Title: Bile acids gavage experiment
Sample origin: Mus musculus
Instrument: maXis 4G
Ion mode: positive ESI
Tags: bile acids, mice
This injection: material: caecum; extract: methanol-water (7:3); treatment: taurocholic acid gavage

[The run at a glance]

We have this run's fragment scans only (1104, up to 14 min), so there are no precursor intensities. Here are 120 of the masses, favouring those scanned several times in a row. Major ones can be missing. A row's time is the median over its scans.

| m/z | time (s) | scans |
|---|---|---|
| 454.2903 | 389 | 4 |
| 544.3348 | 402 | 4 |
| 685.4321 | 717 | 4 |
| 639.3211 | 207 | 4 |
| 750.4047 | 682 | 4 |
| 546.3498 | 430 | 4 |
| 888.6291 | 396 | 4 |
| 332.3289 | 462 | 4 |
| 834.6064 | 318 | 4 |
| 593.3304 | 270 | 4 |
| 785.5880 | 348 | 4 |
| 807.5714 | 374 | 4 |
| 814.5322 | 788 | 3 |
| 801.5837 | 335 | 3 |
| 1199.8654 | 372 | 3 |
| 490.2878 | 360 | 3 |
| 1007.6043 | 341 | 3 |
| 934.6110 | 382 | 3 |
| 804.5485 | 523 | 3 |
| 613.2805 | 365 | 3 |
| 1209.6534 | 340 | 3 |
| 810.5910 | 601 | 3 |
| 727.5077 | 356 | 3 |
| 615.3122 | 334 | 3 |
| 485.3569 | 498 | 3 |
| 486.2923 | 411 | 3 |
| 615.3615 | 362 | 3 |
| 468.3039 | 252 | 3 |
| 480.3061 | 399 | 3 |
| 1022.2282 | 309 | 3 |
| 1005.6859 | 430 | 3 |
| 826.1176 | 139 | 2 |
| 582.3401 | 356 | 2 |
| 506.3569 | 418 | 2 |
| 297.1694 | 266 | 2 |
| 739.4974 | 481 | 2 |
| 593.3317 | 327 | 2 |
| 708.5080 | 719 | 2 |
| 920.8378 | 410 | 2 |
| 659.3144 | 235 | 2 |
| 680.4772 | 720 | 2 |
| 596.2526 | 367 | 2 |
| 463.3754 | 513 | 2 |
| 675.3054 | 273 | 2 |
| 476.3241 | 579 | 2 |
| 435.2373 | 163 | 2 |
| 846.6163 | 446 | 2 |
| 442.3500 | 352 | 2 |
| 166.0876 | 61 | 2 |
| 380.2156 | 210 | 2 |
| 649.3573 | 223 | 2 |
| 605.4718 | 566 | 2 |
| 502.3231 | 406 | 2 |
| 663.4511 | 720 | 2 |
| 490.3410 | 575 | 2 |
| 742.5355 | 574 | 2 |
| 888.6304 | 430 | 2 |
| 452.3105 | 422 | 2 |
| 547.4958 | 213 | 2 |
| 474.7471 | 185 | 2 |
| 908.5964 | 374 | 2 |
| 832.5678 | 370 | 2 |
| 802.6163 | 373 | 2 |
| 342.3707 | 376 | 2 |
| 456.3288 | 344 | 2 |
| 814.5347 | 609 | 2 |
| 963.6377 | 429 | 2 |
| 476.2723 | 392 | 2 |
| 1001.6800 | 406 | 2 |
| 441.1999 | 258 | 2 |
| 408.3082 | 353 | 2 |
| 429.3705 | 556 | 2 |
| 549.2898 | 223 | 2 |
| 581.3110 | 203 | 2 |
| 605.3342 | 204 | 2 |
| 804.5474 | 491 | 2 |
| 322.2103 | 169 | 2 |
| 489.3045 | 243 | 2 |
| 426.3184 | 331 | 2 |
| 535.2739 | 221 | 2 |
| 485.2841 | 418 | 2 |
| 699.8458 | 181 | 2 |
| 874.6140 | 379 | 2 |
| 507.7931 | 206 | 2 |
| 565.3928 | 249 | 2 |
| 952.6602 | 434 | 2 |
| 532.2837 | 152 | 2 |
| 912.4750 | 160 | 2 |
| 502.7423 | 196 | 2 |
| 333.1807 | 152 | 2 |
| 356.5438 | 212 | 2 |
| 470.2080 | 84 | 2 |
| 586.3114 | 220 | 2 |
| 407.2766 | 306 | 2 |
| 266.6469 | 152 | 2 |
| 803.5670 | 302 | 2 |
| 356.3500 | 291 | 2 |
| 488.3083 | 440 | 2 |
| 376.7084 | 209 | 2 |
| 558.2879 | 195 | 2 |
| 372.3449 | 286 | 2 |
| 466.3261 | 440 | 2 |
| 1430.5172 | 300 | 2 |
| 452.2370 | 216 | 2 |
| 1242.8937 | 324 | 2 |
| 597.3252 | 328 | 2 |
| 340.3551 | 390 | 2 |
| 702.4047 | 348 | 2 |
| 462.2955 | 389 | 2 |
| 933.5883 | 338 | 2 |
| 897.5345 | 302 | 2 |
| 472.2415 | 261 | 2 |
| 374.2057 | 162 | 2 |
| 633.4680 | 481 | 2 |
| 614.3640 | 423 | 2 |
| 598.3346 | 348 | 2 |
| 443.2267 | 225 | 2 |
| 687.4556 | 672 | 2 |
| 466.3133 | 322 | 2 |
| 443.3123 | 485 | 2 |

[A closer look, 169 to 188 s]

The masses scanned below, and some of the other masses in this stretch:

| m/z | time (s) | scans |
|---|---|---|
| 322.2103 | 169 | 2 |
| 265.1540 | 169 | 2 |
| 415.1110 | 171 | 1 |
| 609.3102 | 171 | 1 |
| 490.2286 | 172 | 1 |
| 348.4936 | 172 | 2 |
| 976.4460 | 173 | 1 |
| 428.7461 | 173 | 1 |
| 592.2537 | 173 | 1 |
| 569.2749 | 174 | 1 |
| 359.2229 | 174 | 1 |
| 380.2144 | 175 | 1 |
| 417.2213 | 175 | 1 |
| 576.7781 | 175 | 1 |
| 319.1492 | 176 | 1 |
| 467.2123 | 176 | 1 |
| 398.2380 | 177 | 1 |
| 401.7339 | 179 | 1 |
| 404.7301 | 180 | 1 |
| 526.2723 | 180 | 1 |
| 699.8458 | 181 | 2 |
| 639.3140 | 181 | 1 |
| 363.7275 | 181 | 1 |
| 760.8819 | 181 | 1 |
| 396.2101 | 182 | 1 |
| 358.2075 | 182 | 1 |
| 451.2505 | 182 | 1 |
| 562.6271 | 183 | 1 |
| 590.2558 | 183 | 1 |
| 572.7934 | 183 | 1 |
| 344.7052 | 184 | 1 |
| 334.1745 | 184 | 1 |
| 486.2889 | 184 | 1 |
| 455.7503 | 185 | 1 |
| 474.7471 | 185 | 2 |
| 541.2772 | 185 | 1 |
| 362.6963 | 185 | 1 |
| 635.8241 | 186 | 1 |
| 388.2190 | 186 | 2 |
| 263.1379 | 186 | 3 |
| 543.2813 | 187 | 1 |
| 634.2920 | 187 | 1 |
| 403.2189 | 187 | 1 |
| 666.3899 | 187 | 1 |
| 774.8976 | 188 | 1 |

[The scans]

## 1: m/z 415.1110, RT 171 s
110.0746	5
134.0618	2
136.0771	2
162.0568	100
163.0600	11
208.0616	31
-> Composition C20H19N2O8+; not identified further. This ion alone may not settle the call. Much of the strong signal is not assigned to this ion.

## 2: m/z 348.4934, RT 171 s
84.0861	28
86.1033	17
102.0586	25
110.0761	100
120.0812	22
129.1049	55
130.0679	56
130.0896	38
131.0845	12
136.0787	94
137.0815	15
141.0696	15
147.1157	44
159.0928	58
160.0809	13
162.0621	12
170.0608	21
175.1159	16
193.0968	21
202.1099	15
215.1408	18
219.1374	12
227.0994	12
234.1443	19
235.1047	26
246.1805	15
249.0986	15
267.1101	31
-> By mass alone: 141.0696 C11H9+, 120.0812 C8H10N+.

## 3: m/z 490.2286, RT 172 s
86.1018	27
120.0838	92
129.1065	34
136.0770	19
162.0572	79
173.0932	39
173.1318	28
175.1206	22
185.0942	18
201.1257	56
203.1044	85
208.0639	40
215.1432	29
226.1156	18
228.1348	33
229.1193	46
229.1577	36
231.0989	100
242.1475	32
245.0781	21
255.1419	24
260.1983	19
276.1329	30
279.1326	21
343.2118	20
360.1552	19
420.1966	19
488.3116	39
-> By mass alone: 136.0770 C8H10NO+.

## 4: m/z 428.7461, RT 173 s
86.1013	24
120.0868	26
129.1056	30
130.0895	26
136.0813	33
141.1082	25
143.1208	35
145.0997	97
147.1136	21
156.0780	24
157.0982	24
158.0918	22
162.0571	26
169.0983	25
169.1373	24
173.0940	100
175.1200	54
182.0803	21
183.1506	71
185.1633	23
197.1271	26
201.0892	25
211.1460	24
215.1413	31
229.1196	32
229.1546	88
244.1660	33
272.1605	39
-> Unknown.

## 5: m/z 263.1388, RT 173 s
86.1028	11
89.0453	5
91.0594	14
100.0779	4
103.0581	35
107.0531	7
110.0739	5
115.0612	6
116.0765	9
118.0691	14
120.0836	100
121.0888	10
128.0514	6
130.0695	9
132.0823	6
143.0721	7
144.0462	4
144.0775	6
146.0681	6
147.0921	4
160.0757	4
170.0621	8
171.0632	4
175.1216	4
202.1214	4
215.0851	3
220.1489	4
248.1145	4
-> Tentative composition C14H19N2O3+. A better scan would help confirm this. Much of the strong signal is not assigned to this ion.

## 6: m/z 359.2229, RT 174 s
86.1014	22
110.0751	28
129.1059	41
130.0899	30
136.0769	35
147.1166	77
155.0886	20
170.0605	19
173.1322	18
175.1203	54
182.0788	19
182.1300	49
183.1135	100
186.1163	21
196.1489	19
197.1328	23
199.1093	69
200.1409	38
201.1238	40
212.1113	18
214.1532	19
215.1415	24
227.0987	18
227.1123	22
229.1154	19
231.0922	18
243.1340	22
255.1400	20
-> By mass alone: 147.1166 C11H15+, 136.0769 C8H10NO+.

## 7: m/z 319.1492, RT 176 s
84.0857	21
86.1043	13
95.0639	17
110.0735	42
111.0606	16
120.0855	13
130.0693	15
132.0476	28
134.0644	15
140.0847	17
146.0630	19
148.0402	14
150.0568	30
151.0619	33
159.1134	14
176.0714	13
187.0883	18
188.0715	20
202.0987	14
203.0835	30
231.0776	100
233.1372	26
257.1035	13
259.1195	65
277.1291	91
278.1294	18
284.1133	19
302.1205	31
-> Ion C14H19N6O3+, likely [M+H]+ of C14H18N6O3; structure open. A better scan would help confirm this.
Annotated peaks: 284.1133 = C14H14N5O2+ (H2O + NH3 lost) | 277.1291 = C13H17N4O3+ (CH2N2 lost) | 259.1195 = C13H15N4O2+ (CH4N2O lost) | 257.1035 = C13H13N4O2+ (CH6N2O lost) | 231.0776 = C12H11N2O3+ (C2H8N4 lost) | 202.0987 = C11H12N3O+ | 188.0715 = C11H10NO2+ | 176.0714 = C10H10NO2+ | 159.1134 = C7H15N2O2+ | 151.0619 = C6H7N4O+ | 148.0402 = C8H6NO2+

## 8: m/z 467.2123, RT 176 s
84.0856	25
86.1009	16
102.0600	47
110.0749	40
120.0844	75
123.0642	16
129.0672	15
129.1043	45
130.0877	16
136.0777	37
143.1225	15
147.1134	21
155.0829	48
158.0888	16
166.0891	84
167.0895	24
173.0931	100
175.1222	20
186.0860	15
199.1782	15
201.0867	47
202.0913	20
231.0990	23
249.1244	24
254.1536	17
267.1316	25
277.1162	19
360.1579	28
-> Ion C21H31N4O8+, likely [M+H]+ of C21H30N4O8; structure open.
Annotated peaks: 360.1579 = C18H22N3O5+ | 254.1536 = C17H20NO+ | 249.1244 = C13H17N2O3+ | 231.0990 = C9H15N2O5+ | 201.0867 = C8H13N2O4+ | 175.1222 = C11H15N2+ | 173.0931 = C7H13N2O3+ | 155.0829 = C7H11N2O2+ | 147.1134 = C6H15N2O2+ | 129.0672 = C5H9N2O2+

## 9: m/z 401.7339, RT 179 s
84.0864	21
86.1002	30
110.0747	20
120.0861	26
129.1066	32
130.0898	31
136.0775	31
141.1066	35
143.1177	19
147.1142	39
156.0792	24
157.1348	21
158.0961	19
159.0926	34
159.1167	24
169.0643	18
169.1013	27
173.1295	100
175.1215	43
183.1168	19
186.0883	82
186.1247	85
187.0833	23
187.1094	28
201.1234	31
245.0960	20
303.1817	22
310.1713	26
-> By mass alone: 169.1013 C13H13+, 159.1167 C12H15+, 157.1348 C8H17N2O+.

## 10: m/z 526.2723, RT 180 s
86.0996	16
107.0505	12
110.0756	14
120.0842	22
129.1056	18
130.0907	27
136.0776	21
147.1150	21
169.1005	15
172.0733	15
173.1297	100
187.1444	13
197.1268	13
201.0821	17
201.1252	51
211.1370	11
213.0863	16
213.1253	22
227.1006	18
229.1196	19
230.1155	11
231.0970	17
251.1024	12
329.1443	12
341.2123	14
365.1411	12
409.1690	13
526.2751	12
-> By mass alone: 107.0505 C7H7O+.

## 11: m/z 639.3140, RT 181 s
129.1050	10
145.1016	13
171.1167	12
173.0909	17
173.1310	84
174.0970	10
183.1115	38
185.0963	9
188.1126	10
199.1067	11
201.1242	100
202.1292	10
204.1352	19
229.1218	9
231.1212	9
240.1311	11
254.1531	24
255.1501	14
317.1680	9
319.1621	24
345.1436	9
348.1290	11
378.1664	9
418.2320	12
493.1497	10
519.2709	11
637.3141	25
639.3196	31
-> By mass alone: 171.1167 C13H15+, 145.1016 C11H13+.

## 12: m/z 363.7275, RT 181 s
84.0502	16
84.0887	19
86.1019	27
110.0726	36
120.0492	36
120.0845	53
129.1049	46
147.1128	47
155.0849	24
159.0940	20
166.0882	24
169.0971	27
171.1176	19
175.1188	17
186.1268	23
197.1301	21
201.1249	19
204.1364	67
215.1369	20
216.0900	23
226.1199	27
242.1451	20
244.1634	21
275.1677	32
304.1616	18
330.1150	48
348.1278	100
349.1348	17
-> By mass alone: 147.1128 C6H15N2O2+.

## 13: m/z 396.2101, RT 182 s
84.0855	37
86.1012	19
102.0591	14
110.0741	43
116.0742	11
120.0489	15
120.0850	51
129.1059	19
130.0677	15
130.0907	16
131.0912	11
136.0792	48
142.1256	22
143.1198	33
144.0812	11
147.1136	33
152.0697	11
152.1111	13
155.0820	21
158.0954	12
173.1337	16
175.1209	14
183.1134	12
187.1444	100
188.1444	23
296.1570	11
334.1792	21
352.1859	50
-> Tentative composition C19H30N3O6+. Much of the strong signal is not assigned to this ion.

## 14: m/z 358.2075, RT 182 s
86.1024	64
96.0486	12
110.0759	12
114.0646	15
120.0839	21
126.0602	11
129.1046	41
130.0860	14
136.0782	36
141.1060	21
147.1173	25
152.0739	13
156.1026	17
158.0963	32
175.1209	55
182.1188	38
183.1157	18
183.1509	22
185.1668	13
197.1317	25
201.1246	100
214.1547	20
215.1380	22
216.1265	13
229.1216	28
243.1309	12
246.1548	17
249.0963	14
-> By mass alone: 158.0963 C11H12N+, 147.1173 C11H15+.

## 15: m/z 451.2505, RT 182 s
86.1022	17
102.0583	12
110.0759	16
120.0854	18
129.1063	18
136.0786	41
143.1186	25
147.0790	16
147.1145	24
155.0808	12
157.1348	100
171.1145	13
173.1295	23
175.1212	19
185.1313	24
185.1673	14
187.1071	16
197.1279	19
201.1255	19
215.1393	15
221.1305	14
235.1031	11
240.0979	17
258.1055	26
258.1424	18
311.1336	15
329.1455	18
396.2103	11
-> Tentative composition C22H35N4O6+. This spectrum alone may not be enough to confirm it.
Structure candidates for C22H34N4O6 [M+H]+, most likely first: CC(C)C(NC(=O)C(N)CO)C(=O)NC(C(=O)NC(Cc1ccccc1)C(=O)O)C(C)C (in silico): 0.12 | not listed: 0.88
Annotated peaks: 329.1455 = C13H21N4O6+ | 311.1336 = C13H19N4O5+ | 258.1424 = C20H18+• | 258.1055 = C19H14O+• | 240.0979 = C10H14N3O4+ | 235.1031 = C7H15N4O5+ | 221.1305 = C12H17N2O2+ | 215.1393 = C10H19N2O3+ | 201.1255 = C12H15N3+• | 197.1279 = C10H17N2O2+ | 187.1071 = C8H15N2O3+ | 173.1295 = C8H17N2O2+ | 157.1348 = C8H17N2O+ | 155.0808 = C7H11N2O2+ | 147.0790 = C8H9N3+• | 143.1186 = C7H15N2O+

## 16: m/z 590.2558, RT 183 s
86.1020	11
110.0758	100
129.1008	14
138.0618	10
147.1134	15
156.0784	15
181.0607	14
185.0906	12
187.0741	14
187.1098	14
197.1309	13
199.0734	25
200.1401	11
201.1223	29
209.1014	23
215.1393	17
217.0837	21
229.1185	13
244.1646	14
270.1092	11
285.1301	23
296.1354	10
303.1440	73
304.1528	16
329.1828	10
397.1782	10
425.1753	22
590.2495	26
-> Ion C26H36N7O9+, likely [M+H]+ of C26H35N7O9; structure open. Class: Polypeptides.
Structure candidates for C26H35N7O9 [M+H]+, most likely first: CC(NC(=O)C(CO)NC(=O)C(N)CCC(=O)O)C(=O)NC(Cc1cnc[nH]1)C(=O)NC(Cc1ccccc1)C(=O)O (in silico): 0.21 | not listed: 0.79
Annotated peaks: 425.1753 = C24H21N6O2+ | 215.1393 = C10H19N2O3+ | 209.1014 = C8H17O6+ | 200.1401 = C9H18N3O2+ | 199.0734 = C9H7N6+ | 187.1098 = C11H13N3+• | 185.0906 = C6H11N5O2+• | 181.0607 = C8H9N2O3+ | 147.1134 = C6H15N2O2+

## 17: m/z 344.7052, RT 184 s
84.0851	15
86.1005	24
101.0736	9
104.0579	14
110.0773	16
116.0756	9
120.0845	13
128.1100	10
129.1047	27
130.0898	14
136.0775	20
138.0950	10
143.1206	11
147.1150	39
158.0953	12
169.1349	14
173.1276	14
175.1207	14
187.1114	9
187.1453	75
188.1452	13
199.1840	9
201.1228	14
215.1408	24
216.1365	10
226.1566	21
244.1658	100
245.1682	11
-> No annotation.

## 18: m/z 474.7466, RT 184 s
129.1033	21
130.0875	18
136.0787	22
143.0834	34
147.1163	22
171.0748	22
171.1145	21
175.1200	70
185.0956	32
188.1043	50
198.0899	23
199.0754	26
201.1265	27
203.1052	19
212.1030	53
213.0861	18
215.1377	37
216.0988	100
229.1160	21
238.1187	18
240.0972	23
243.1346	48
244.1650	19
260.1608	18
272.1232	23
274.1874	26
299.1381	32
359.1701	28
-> By mass alone: 130.0875 C6H12NO2+, 129.1033 C6H13N2O+.

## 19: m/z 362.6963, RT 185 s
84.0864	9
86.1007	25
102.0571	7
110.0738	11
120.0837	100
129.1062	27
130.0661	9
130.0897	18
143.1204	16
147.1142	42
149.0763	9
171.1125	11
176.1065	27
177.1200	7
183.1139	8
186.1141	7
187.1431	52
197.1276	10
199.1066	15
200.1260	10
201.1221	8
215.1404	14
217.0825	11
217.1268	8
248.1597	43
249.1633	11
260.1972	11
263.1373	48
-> By mass alone: 130.0661 C9H8N+.

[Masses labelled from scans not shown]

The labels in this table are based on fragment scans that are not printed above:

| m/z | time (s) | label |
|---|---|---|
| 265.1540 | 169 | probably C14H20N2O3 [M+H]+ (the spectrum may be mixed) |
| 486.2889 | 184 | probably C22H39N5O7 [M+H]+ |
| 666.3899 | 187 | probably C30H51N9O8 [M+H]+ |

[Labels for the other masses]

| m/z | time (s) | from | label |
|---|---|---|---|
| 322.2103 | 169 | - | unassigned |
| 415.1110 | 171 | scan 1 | probably C20H19N2O8+ (the spectrum may be mixed) |
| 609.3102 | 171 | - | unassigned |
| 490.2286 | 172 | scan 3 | unassigned |
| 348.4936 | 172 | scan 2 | unassigned |
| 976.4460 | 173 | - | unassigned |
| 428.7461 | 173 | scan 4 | unassigned |
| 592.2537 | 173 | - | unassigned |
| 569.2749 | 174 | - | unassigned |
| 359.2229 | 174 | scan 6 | unassigned |
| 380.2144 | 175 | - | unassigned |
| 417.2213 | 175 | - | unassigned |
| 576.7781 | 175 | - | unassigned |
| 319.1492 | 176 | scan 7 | probably C14H18N6O3 [M+H]+ |
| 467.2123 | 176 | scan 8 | probably C21H30N4O8 [M+H]+ |
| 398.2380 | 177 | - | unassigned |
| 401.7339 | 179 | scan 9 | unassigned |
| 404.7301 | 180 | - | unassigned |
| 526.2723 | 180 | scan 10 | unassigned |
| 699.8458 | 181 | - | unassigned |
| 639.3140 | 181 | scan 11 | unassigned |
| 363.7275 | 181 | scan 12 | unassigned |
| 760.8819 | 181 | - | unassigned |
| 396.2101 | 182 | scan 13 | tentatively C19H30N3O6+ (the spectrum may be mixed) |
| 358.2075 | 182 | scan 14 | unassigned |
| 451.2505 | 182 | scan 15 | tentatively C22H35N4O6+ |
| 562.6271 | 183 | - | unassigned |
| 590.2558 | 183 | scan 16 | probably C26H35N7O9 [M+H]+ |
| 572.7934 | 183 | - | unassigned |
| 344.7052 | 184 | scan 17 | unassigned |
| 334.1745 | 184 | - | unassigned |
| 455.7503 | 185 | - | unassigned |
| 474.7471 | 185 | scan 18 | unassigned |
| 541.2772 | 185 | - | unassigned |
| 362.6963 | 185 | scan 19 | unassigned |
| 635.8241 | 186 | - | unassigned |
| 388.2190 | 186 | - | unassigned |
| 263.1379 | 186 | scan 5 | tentatively C14H19N2O3+ (the spectrum may be mixed) |
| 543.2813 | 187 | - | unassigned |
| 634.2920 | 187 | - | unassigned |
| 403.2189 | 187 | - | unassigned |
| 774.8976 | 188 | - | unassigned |